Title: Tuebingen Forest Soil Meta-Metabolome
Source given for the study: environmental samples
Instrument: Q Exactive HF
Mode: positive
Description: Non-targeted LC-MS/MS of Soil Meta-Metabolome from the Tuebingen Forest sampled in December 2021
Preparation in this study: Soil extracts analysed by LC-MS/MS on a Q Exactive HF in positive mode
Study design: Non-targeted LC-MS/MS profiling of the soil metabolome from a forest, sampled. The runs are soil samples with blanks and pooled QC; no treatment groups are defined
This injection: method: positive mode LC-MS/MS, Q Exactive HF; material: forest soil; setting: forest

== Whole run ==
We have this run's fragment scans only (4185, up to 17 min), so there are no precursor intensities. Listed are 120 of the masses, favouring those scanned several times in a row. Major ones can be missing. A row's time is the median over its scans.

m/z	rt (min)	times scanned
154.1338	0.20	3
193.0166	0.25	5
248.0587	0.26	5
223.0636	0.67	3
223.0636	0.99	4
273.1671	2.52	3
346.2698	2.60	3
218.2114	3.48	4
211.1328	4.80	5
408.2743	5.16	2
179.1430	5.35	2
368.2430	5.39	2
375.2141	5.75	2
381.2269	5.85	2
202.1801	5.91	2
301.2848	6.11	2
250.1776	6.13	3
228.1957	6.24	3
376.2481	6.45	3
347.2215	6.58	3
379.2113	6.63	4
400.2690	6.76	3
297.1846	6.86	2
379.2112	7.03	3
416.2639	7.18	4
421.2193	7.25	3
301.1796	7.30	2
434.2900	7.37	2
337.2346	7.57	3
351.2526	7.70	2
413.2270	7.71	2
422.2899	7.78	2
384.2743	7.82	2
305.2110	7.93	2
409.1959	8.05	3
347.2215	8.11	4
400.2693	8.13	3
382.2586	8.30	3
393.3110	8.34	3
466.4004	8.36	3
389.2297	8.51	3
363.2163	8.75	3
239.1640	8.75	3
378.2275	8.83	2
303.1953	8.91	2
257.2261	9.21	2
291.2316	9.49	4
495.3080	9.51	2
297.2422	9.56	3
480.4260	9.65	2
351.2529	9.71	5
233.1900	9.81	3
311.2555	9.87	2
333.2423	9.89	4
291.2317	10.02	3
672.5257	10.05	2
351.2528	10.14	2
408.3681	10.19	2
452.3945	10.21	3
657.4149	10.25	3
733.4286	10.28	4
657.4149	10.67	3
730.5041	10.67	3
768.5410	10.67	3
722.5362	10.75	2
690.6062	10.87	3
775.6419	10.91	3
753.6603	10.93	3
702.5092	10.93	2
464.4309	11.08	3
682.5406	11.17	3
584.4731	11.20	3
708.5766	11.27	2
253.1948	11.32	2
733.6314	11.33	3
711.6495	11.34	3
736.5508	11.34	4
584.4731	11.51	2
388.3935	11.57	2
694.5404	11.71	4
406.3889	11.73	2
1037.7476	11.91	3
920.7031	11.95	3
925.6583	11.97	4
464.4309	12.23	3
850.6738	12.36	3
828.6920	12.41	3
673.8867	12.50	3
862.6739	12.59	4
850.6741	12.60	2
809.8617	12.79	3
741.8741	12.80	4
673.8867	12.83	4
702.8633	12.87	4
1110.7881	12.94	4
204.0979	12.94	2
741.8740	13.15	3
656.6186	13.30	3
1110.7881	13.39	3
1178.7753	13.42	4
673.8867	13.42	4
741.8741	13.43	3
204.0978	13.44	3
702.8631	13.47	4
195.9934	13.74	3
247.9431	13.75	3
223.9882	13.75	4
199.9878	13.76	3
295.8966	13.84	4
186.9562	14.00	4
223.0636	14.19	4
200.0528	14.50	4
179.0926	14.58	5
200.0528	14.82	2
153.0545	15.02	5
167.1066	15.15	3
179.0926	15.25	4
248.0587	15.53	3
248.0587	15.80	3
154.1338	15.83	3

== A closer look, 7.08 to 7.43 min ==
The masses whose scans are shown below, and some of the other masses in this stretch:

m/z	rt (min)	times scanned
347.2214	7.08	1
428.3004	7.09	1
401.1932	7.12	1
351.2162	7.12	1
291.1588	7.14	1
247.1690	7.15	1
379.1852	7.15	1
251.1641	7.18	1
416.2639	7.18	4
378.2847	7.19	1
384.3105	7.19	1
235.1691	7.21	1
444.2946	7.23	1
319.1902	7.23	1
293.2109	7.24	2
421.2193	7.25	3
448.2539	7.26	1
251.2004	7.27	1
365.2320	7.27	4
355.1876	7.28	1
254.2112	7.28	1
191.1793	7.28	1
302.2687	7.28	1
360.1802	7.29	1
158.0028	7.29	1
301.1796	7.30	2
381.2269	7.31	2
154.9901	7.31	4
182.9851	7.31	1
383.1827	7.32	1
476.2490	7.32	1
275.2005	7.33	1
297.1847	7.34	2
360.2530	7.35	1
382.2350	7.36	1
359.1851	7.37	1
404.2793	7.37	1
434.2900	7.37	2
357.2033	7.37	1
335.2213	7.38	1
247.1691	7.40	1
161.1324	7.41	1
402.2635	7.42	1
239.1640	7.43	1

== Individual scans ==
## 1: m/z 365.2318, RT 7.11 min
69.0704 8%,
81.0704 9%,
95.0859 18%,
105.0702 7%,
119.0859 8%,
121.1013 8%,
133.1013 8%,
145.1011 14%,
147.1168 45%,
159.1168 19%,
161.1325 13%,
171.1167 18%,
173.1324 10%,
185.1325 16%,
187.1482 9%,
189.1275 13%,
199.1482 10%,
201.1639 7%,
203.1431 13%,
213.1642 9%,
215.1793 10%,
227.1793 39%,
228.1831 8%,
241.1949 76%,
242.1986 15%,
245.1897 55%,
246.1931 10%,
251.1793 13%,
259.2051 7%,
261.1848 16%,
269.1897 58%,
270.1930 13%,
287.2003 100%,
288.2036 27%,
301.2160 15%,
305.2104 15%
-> Composition C21H33O5+; not identified further. (p = 1.00).
Peak assignments: 69.0704: C5H9+ | 81.0704: C6H9+ | 95.0859: C7H11+ | 105.0702: C8H9+ | 119.0859: C9H11+ | 145.1011: C11H13+ | 147.1168: C11H15+ | 159.1168: C12H15+ | 161.1325: C12H17+ | 171.1167: C13H15+ | 173.1324: C13H17+ | 185.1325: C14H17+ | 187.1482: C14H19+ | 189.1275: C13H17O+ | 199.1482: C15H19+ | 201.1639: C15H21+ | 203.1431: C14H19O+ | 213.1642: C16H21+ | 215.1793: C16H23+ | 227.1793: C17H23+ | 241.1949: C18H25+ | 245.1897: C17H25O+ | 251.1793: C19H23+ | 259.2051: C18H27O+ | 261.1848: C17H25O2+ | 269.1897: C19H25O+ | 287.2003: C19H27O2+ (loss of C2H6O3) | 301.2160: C20H29O2+ (loss of CH2O2 + H2O)

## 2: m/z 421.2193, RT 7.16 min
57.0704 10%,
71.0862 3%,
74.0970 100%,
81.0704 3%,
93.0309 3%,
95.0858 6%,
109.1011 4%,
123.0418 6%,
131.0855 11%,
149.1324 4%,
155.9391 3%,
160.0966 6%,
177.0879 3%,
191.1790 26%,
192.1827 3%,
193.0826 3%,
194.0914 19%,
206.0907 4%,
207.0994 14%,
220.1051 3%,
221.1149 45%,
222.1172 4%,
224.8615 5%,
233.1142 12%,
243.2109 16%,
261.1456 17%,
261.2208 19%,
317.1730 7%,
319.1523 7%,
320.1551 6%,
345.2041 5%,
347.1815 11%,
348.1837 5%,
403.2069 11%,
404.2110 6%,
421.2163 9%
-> Ion C21H34NaO7+, likely [M+Na]+ of C21H34O7; structure open. This ion alone may not settle the call. (p = 0.88).
Peak assignments: 57.0704: C4H9+ | 95.0858: C7H11+ | 109.1011: C8H13+ | 123.0418: C5H8NaO2+ | 131.0855: C10H11+ | 191.1790: C14H23+ | 207.0994: C10H16NaO3+ | 221.1149: C11H18NaO3+ | 233.1142: C12H18NaO3+ | 243.2109: C18H27+ | 261.1456: C14H22NaO3+ | 261.2208: C18H29O+ | 317.1730: C17H26NaO4+ | 319.1523: C16H24NaO5+ | 345.2041: C19H30NaO4+ (loss of C2H4O3) | 421.2163: precursor

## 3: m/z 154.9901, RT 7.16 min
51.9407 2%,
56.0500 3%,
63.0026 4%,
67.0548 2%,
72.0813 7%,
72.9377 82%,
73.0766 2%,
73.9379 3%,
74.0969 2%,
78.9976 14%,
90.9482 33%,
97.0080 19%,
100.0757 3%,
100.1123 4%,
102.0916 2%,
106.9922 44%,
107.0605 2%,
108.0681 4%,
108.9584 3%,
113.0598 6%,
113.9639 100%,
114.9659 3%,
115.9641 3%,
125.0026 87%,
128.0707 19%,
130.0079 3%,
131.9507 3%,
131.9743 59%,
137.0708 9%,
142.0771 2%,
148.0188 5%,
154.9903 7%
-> Probably not a sample metabolite as such: iron adduct ion, FeC4H7N2O+. (p = 0.90)

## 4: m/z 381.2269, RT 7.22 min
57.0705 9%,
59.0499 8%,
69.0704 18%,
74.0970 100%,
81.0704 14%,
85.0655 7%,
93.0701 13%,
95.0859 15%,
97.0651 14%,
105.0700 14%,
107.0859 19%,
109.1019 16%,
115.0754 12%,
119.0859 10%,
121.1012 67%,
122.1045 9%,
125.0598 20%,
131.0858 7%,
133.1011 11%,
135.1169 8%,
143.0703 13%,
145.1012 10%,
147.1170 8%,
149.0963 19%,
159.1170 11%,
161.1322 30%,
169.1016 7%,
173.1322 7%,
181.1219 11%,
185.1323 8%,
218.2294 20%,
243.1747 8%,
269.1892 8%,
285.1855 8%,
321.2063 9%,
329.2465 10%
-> Ion C21H33O6+, likely [M+H]+ of C21H32O6; structure open. (p = 0.74).
Peak assignments: 57.0705: C4H9+ | 59.0499: C3H7O+ | 69.0704: C5H9+ | 81.0704: C6H9+ | 85.0655: C5H9O+ | 93.0701: C7H9+ | 95.0859: C7H11+ | 97.0651: C6H9O+ | 105.0700: C8H9+ | 107.0859: C8H11+ | 109.1019: C8H13+ | 115.0754: C6H11O2+ | 119.0859: C9H11+ | 125.0598: C7H9O2+ | 131.0858: C10H11+ | 135.1169: C10H15+ | 143.0703: C7H11O3+ | 145.1012: C11H13+ | 147.1170: C11H15+ | 149.0963: C10H13O+ | 159.1170: C12H15+ | 161.1322: C12H17+ | 169.1016: C13H13+ | 173.1322: C13H17+ | 181.1219: C11H17O2+ | 185.1323: C14H17+ | 243.1747: C17H23O+ | 285.1855: C19H25O2+ | 321.2063: C19H29O4+ (loss of C2H4O2)

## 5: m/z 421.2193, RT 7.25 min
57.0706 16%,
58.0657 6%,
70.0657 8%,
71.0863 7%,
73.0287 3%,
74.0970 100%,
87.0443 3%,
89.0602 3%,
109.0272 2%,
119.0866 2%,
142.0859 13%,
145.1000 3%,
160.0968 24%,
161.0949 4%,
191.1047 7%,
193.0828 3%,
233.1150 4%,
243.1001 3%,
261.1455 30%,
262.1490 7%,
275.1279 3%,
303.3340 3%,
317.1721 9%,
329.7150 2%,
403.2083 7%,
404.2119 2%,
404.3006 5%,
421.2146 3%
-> Composition C21H34NaO7+; not identified further. This ion alone may not settle the call. Much of the strong signal is not assigned to this ion.

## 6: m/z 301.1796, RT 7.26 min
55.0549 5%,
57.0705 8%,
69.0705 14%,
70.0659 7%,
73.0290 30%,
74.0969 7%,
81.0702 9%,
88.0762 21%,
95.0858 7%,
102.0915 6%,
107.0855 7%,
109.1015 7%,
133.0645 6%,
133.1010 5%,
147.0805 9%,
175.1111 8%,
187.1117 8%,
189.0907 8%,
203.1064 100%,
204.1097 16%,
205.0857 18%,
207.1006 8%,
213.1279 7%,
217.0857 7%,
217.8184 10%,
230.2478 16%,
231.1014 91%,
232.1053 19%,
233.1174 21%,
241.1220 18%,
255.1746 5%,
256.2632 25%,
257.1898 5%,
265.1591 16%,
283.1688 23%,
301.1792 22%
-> Composition C19H25O3+; not identified further. (p = 1.00).
Peak assignments: 55.0549: C4H7+ | 57.0705: C4H9+ | 69.0705: C5H9+ | 73.0290: C3H5O2+ | 81.0702: C6H9+ | 95.0858: C7H11+ | 107.0855: C8H11+ | 109.1015: C8H13+ | 133.0645: C9H9O+ | 147.0805: C10H11O+ | 175.1111: C12H15O+ | 187.1117: C13H15O+ | 189.0907: C12H13O2+ | 203.1064: C13H15O2+ (loss of C6H10O) | 205.0857: C12H13O3+ (loss of C7H12) | 213.1279: C15H17O+ (loss of C4H8O2) | 217.0857: C13H13O3+ (loss of C6H12) | 231.1014: C14H15O3+ (loss of C5H10) | 233.1174: C14H17O3+ (loss of C5H8) | 241.1220: C16H17O2+ (loss of C3H8O) | 255.1746: C18H23O+ (loss of CH2O2) | 257.1898: C18H25O+ (loss of CO2) | 265.1591: C19H21O+ (loss of 2 H2O) | 283.1688: C19H23O2+ (loss of H2O) | 301.1792: precursor

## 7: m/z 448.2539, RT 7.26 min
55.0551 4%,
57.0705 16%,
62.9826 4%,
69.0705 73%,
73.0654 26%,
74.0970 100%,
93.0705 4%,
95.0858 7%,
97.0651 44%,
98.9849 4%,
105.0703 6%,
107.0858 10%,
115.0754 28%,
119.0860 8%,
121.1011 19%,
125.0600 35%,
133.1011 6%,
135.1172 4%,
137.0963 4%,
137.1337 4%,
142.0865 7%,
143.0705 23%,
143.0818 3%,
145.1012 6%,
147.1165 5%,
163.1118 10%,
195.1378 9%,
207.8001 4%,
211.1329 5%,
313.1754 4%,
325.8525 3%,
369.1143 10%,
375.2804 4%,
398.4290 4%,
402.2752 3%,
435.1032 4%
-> Best ion formula, uncertain: C21H38NO9+. (p = 0.78).
Peak assignments: 57.0705: C4H9+ | 69.0705: C5H9+ | 73.0654: C4H9O+ | 95.0858: C7H11+ | 97.0651: C6H9O+ | 105.0703: C8H9+ | 107.0858: C8H11+ | 115.0754: C6H11O2+ | 119.0860: C9H11+ | 125.0600: C7H9O2+ | 137.0963: C9H13O+ | 143.0705: C7H11O3+ | 145.1012: C11H13+ | 147.1165: C11H15+ | 163.1118: C11H15O+ | 195.1378: C12H19O2+ | 211.1329: C12H19O3+

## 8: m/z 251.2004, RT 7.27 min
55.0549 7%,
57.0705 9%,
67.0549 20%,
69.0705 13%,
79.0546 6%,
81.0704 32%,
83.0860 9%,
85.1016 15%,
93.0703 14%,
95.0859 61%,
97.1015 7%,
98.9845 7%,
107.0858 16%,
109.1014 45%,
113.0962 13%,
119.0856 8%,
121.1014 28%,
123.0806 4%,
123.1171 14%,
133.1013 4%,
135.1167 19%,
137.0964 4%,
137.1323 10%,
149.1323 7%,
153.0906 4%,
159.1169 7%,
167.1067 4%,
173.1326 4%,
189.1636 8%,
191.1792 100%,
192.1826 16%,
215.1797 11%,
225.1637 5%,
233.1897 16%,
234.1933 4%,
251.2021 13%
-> [M+H]+, C16H26O2, CC1(C)CCCC2(C)C1CCC1(C)OC(=O)CC12, Sclareolide [level 2].
Peak assignments: 55.0549: C4H7+ | 57.0705: C4H9+ | 67.0549: C5H7+ | 69.0705: C5H9+ | 79.0546: C6H7+ | 81.0704: C6H9+ | 83.0860: C6H11+ | 93.0703: C7H9+ | 95.0859: C7H11+ | 97.1015: C7H13+ | 107.0858: C8H11+ | 109.1014: C8H13+ | 119.0856: C9H11+ | 123.0806: C8H11O+ | 123.1171: C9H15+ | 135.1167: C10H15+ | 137.0964: C9H13O+ | 137.1323: C10H17+ | 149.1323: C11H17+ | 153.0906: C9H13O2+ (loss of C7H14) | 167.1067: C10H15O2+ (loss of C6H12) | 173.1326: C13H17+ | 189.1636: C14H21+ (loss of C2H6O2) | 191.1792: C14H23+ (loss of C2H4O2) | 215.1797: C16H23+ (loss of 2 H2O) | 233.1897: C16H25O+ (loss of H2O) | 251.2021: precursor

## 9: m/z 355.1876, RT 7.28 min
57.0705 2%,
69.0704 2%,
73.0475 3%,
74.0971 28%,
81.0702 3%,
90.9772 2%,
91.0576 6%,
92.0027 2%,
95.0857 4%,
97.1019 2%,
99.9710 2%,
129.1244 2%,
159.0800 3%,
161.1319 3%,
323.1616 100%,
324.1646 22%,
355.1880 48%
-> Ion C20H28NaO4+, likely [M+Na]+ of C20H28O4; structure open. (p = 0.92).
Peak assignments: 323.1616: C19H24NaO3+ (loss of CH4O) | 355.1880: precursor
Ranked candidates for C20H28O4 [M+Na]+: COC12CCC3(C)C(CCC4C5(C)CCCC43OC5=O)(C1)C(=O)C2: 10% | CC(C)(O)c1ccc2c(c1)C(O)CC1C(C)(C(=O)O)CCCC21C: 4% | other: 86%

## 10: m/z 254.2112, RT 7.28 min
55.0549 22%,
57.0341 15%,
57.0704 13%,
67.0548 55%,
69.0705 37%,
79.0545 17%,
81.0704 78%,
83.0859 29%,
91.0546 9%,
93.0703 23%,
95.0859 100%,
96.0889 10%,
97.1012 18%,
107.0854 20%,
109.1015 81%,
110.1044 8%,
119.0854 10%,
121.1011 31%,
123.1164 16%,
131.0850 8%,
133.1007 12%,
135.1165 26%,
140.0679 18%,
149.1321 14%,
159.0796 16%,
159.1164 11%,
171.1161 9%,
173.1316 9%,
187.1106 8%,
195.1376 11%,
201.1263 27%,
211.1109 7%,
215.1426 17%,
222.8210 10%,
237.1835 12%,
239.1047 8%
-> Composition C15H28NO2+; not identified further. (p = 1.00).
Peak assignments: 55.0549: C4H7+ | 57.0341: C3H5O+ | 57.0704: C4H9+ | 67.0548: C5H7+ | 69.0705: C5H9+ | 79.0545: C6H7+ | 81.0704: C6H9+ | 83.0859: C6H11+ | 91.0546: C7H7+ | 93.0703: C7H9+ | 95.0859: C7H11+ | 97.1012: C7H13+ | 107.0854: C8H11+ | 109.1015: C8H13+ | 119.0854: C9H11+ | 123.1164: C9H15+ | 131.0850: C10H11+ | 135.1165: C10H15+ | 149.1321: C11H17+ | 159.1164: C12H15+ | 195.1376: C12H19O2+ (loss of C3H9N)

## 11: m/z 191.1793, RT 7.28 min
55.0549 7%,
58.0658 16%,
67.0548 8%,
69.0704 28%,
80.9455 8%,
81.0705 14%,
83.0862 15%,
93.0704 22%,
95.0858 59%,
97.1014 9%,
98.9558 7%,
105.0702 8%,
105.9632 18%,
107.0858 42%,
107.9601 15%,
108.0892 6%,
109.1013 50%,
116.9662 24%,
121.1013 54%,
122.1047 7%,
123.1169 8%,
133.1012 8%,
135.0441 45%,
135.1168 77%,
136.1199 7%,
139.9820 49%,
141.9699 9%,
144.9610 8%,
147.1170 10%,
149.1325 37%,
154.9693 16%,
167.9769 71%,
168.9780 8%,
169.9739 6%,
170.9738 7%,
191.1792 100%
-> Composition C14H23+; not identified further. (p = 1.00).
Peak assignments: 55.0549: C4H7+ | 67.0548: C5H7+ | 69.0704: C5H9+ | 81.0705: C6H9+ | 83.0862: C6H11+ | 93.0704: C7H9+ (loss of C7H14) | 95.0858: C7H11+ (loss of C7H12) | 97.1014: C7H13+ (loss of C7H10) | 105.0702: C8H9+ (loss of C6H14) | 107.0858: C8H11+ (loss of C6H12) | 109.1013: C8H13+ (loss of C6H10) | 123.1169: C9H15+ (loss of C5H8) | 135.1168: C10H15+ (loss of C4H8) | 147.1170: C11H15+ (loss of C3H8) | 149.1325: C11H17+ (loss of C3H6) | 191.1792: precursor

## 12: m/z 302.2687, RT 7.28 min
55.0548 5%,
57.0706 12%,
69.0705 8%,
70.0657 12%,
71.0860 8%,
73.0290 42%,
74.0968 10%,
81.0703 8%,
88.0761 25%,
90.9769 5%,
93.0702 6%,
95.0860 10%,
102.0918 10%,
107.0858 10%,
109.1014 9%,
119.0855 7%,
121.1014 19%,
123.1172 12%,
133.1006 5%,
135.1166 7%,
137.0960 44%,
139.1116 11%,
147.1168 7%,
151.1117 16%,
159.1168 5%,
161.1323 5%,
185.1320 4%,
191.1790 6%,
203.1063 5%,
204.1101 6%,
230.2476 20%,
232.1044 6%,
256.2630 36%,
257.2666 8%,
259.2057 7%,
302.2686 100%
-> Best ion formula, uncertain: C17H36NO3+. (p = 0.90).
Peak assignments: 55.0548: C4H7+ | 57.0706: C4H9+ | 69.0705: C5H9+ | 70.0657: C4H8N+ | 71.0860: C5H11+ | 73.0290: C3H5O2+ | 74.0968: C4H12N+ | 81.0703: C6H9+ | 88.0761: C4H10NO+ | 93.0702: C7H9+ | 95.0860: C7H11+ | 102.0918: C5H12NO+ | 107.0858: C8H11+ | 109.1014: C8H13+ | 119.0855: C9H11+ | 123.1172: C9H15+ | 135.1166: C10H15+ | 137.0960: C9H13O+ | 139.1116: C9H15O+ | 147.1168: C11H15+ | 151.1117: C10H15O+ | 159.1168: C12H15+ | 161.1323: C12H17+ | 191.1790: C14H23+ | 230.2476: C14H32NO+ (loss of C3H4O2) | 256.2630: C16H34NO+ (loss of CH2O2) | 302.2686: precursor

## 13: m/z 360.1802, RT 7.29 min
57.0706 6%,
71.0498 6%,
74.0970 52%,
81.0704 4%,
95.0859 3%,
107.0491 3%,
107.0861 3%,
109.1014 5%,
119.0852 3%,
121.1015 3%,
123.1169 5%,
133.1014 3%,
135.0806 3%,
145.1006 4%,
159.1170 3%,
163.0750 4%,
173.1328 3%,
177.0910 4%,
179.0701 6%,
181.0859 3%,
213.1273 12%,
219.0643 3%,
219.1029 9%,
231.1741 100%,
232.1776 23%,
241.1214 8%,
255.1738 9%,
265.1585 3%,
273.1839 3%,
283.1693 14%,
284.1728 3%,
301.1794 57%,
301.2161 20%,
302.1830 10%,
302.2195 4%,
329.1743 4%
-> Best ion formula, uncertain: C20H26NO5+. (p = 0.65).
Peak assignments: 57.0706: C4H9+ | 71.0498: C4H7O+ | 74.0970: C4H12N+ | 81.0704: C6H9+ | 109.1014: C8H13+ | 123.1169: C9H15+ | 163.0750: C10H11O2+ | 179.0701: C10H11O3+ | 213.1273: C15H17O+ | 231.1741: C16H23O+ | 255.1738: C18H23O+ | 283.1693: C19H23O2+ (loss of CH3NO3) | 301.1794: C19H25O3+ (loss of CHNO2)

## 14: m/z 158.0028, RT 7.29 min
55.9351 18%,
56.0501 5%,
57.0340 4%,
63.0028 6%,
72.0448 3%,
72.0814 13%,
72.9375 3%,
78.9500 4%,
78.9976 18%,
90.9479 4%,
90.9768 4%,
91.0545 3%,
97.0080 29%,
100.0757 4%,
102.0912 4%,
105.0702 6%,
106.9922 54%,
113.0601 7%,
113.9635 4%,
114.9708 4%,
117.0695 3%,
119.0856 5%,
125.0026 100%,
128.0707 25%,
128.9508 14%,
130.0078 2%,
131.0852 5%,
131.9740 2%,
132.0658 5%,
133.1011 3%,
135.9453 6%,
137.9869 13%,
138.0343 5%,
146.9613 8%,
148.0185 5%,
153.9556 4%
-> Unknown.

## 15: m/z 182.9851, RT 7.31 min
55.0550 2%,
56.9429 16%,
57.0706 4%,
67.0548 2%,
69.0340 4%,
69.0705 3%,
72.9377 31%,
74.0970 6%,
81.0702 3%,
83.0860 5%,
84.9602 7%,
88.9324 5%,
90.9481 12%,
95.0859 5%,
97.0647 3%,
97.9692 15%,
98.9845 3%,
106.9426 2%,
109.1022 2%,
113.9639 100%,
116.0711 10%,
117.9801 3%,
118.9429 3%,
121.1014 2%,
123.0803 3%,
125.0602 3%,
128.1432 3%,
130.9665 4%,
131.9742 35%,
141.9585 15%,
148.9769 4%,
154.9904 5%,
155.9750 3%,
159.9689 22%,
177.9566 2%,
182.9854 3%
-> Likely inorganic or metal-containing ion. (p = 0.80)

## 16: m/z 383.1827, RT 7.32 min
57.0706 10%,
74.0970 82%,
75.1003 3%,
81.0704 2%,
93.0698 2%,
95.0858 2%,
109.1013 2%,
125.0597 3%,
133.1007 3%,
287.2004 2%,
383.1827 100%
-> Best ion formula, uncertain: C21H28NaO5+.

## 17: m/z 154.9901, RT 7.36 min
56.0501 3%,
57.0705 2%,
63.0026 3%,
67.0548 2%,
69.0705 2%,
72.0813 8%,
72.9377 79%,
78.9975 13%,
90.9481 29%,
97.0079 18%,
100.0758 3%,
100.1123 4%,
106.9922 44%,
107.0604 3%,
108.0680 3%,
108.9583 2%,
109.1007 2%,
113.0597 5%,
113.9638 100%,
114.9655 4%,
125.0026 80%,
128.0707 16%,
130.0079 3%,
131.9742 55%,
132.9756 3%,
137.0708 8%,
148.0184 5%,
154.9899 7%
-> Probably not a sample metabolite as such: iron adduct ion, FeC4H7N2O+. (p = 0.90)

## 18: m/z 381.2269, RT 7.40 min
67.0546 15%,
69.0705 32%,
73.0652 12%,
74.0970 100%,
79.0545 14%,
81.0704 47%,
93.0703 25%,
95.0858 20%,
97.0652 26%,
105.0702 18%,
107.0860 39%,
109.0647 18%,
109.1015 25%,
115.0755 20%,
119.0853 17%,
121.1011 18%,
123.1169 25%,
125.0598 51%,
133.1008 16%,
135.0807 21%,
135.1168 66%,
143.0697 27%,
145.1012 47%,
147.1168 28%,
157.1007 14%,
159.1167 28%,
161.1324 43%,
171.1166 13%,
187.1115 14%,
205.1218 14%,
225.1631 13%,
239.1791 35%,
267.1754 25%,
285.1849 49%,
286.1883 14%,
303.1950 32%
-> Ion C21H33O6+, likely [M+H]+ of C21H32O6; structure open. (p = 0.94).
Peak assignments: 67.0546: C5H7+ | 69.0705: C5H9+ | 73.0652: C4H9O+ | 79.0545: C6H7+ | 81.0704: C6H9+ | 93.0703: C7H9+ | 95.0858: C7H11+ | 97.0652: C6H9O+ | 105.0702: C8H9+ | 107.0860: C8H11+ | 109.0647: C7H9O+ | 109.1015: C8H13+ | 115.0755: C6H11O2+ | 119.0853: C9H11+ | 123.1169: C9H15+ | 125.0598: C7H9O2+ | 135.0807: C9H11O+ | 135.1168: C10H15+ | 143.0697: C7H11O3+ | 145.1012: C11H13+ | 147.1168: C11H15+ | 157.1007: C12H13+ | 159.1167: C12H15+ | 161.1324: C12H17+ | 171.1166: C13H15+ | 187.1115: C13H15O+ | 205.1218: C13H17O2+ | 239.1791: C18H23+ | 267.1754: C19H23O+ | 285.1849: C19H25O2+ | 303.1950: C19H27O3+ (loss of C2H6O3)

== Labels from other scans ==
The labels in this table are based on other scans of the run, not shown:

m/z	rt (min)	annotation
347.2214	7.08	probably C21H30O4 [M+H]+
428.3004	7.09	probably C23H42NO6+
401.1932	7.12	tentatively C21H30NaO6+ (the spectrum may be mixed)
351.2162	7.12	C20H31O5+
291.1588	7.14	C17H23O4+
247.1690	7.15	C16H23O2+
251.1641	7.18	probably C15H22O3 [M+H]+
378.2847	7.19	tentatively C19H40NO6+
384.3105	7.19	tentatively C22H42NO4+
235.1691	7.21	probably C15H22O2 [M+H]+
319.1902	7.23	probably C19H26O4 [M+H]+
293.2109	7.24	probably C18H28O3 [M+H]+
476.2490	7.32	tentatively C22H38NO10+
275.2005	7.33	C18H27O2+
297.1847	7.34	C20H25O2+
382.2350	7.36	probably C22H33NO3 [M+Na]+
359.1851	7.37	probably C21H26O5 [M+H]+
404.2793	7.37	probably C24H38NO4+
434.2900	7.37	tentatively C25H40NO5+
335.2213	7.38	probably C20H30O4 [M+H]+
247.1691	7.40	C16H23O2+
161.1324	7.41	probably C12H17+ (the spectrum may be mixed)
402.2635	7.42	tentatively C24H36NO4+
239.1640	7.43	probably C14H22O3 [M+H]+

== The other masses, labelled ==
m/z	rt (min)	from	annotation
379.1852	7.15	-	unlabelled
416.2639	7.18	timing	probably [M+NH4]+ of the molecule that gives 421.2193 (C21H34O7)
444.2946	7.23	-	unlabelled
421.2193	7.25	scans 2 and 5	probably C21H34O7 [M+Na]+
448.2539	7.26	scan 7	tentatively C21H38NO9+
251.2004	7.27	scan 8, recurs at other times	putatively Sclareolide, C16H26O2 [M+H]+ (perhaps background, or a peak's tail)
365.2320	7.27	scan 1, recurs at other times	C21H33O5+ (perhaps background, or a peak's tail)
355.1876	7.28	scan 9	probably C20H28O4 [M+Na]+
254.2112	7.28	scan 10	C15H28NO2+
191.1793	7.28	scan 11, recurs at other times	C14H23+ (perhaps background, or a peak's tail)
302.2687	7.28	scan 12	tentatively C17H36NO3+
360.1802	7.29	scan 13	tentatively C20H26NO5+
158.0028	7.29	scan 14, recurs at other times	unlabelled (perhaps background, or a peak's tail)
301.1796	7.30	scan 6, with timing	probably [M+H-H2O]+ of the molecule that gives 319.1902 (C19H26O4)
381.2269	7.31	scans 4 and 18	probably C21H32O6 [M+H]+
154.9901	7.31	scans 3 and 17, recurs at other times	probably an iron adduct ion (perhaps background, or a peak's tail)
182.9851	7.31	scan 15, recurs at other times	probably an inorganic or metal-containing ion (perhaps background, or a peak's tail)
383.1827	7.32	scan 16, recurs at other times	tentatively C21H28NaO5+ (perhaps background, or a peak's tail)
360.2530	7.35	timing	probably [M+H]+ of the molecule that gives 382.2350 (C22H33NO3)
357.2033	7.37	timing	probably [M+Na]+ of the molecule that gives 335.2213 (C20H30O4)

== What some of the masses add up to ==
- At 7.23 min, 2 masses probably come from one molecule, C19H26O4: 319.1902 [M+H]+ and 301.1796 [M+H-H2O]+.
- At 7.25 min, 2 masses probably come from one molecule, C21H34O7: 421.2193 [M+Na]+ and 416.2639 [M+NH4]+.
- At 7.36 min, 2 masses probably come from one molecule, C22H33NO3: 382.2350 [M+Na]+ and 360.2530 [M+H]+.
- At 7.38 min, 2 masses probably come from one molecule, C20H30O4: 335.2213 [M+H]+ and 357.2033 [M+Na]+.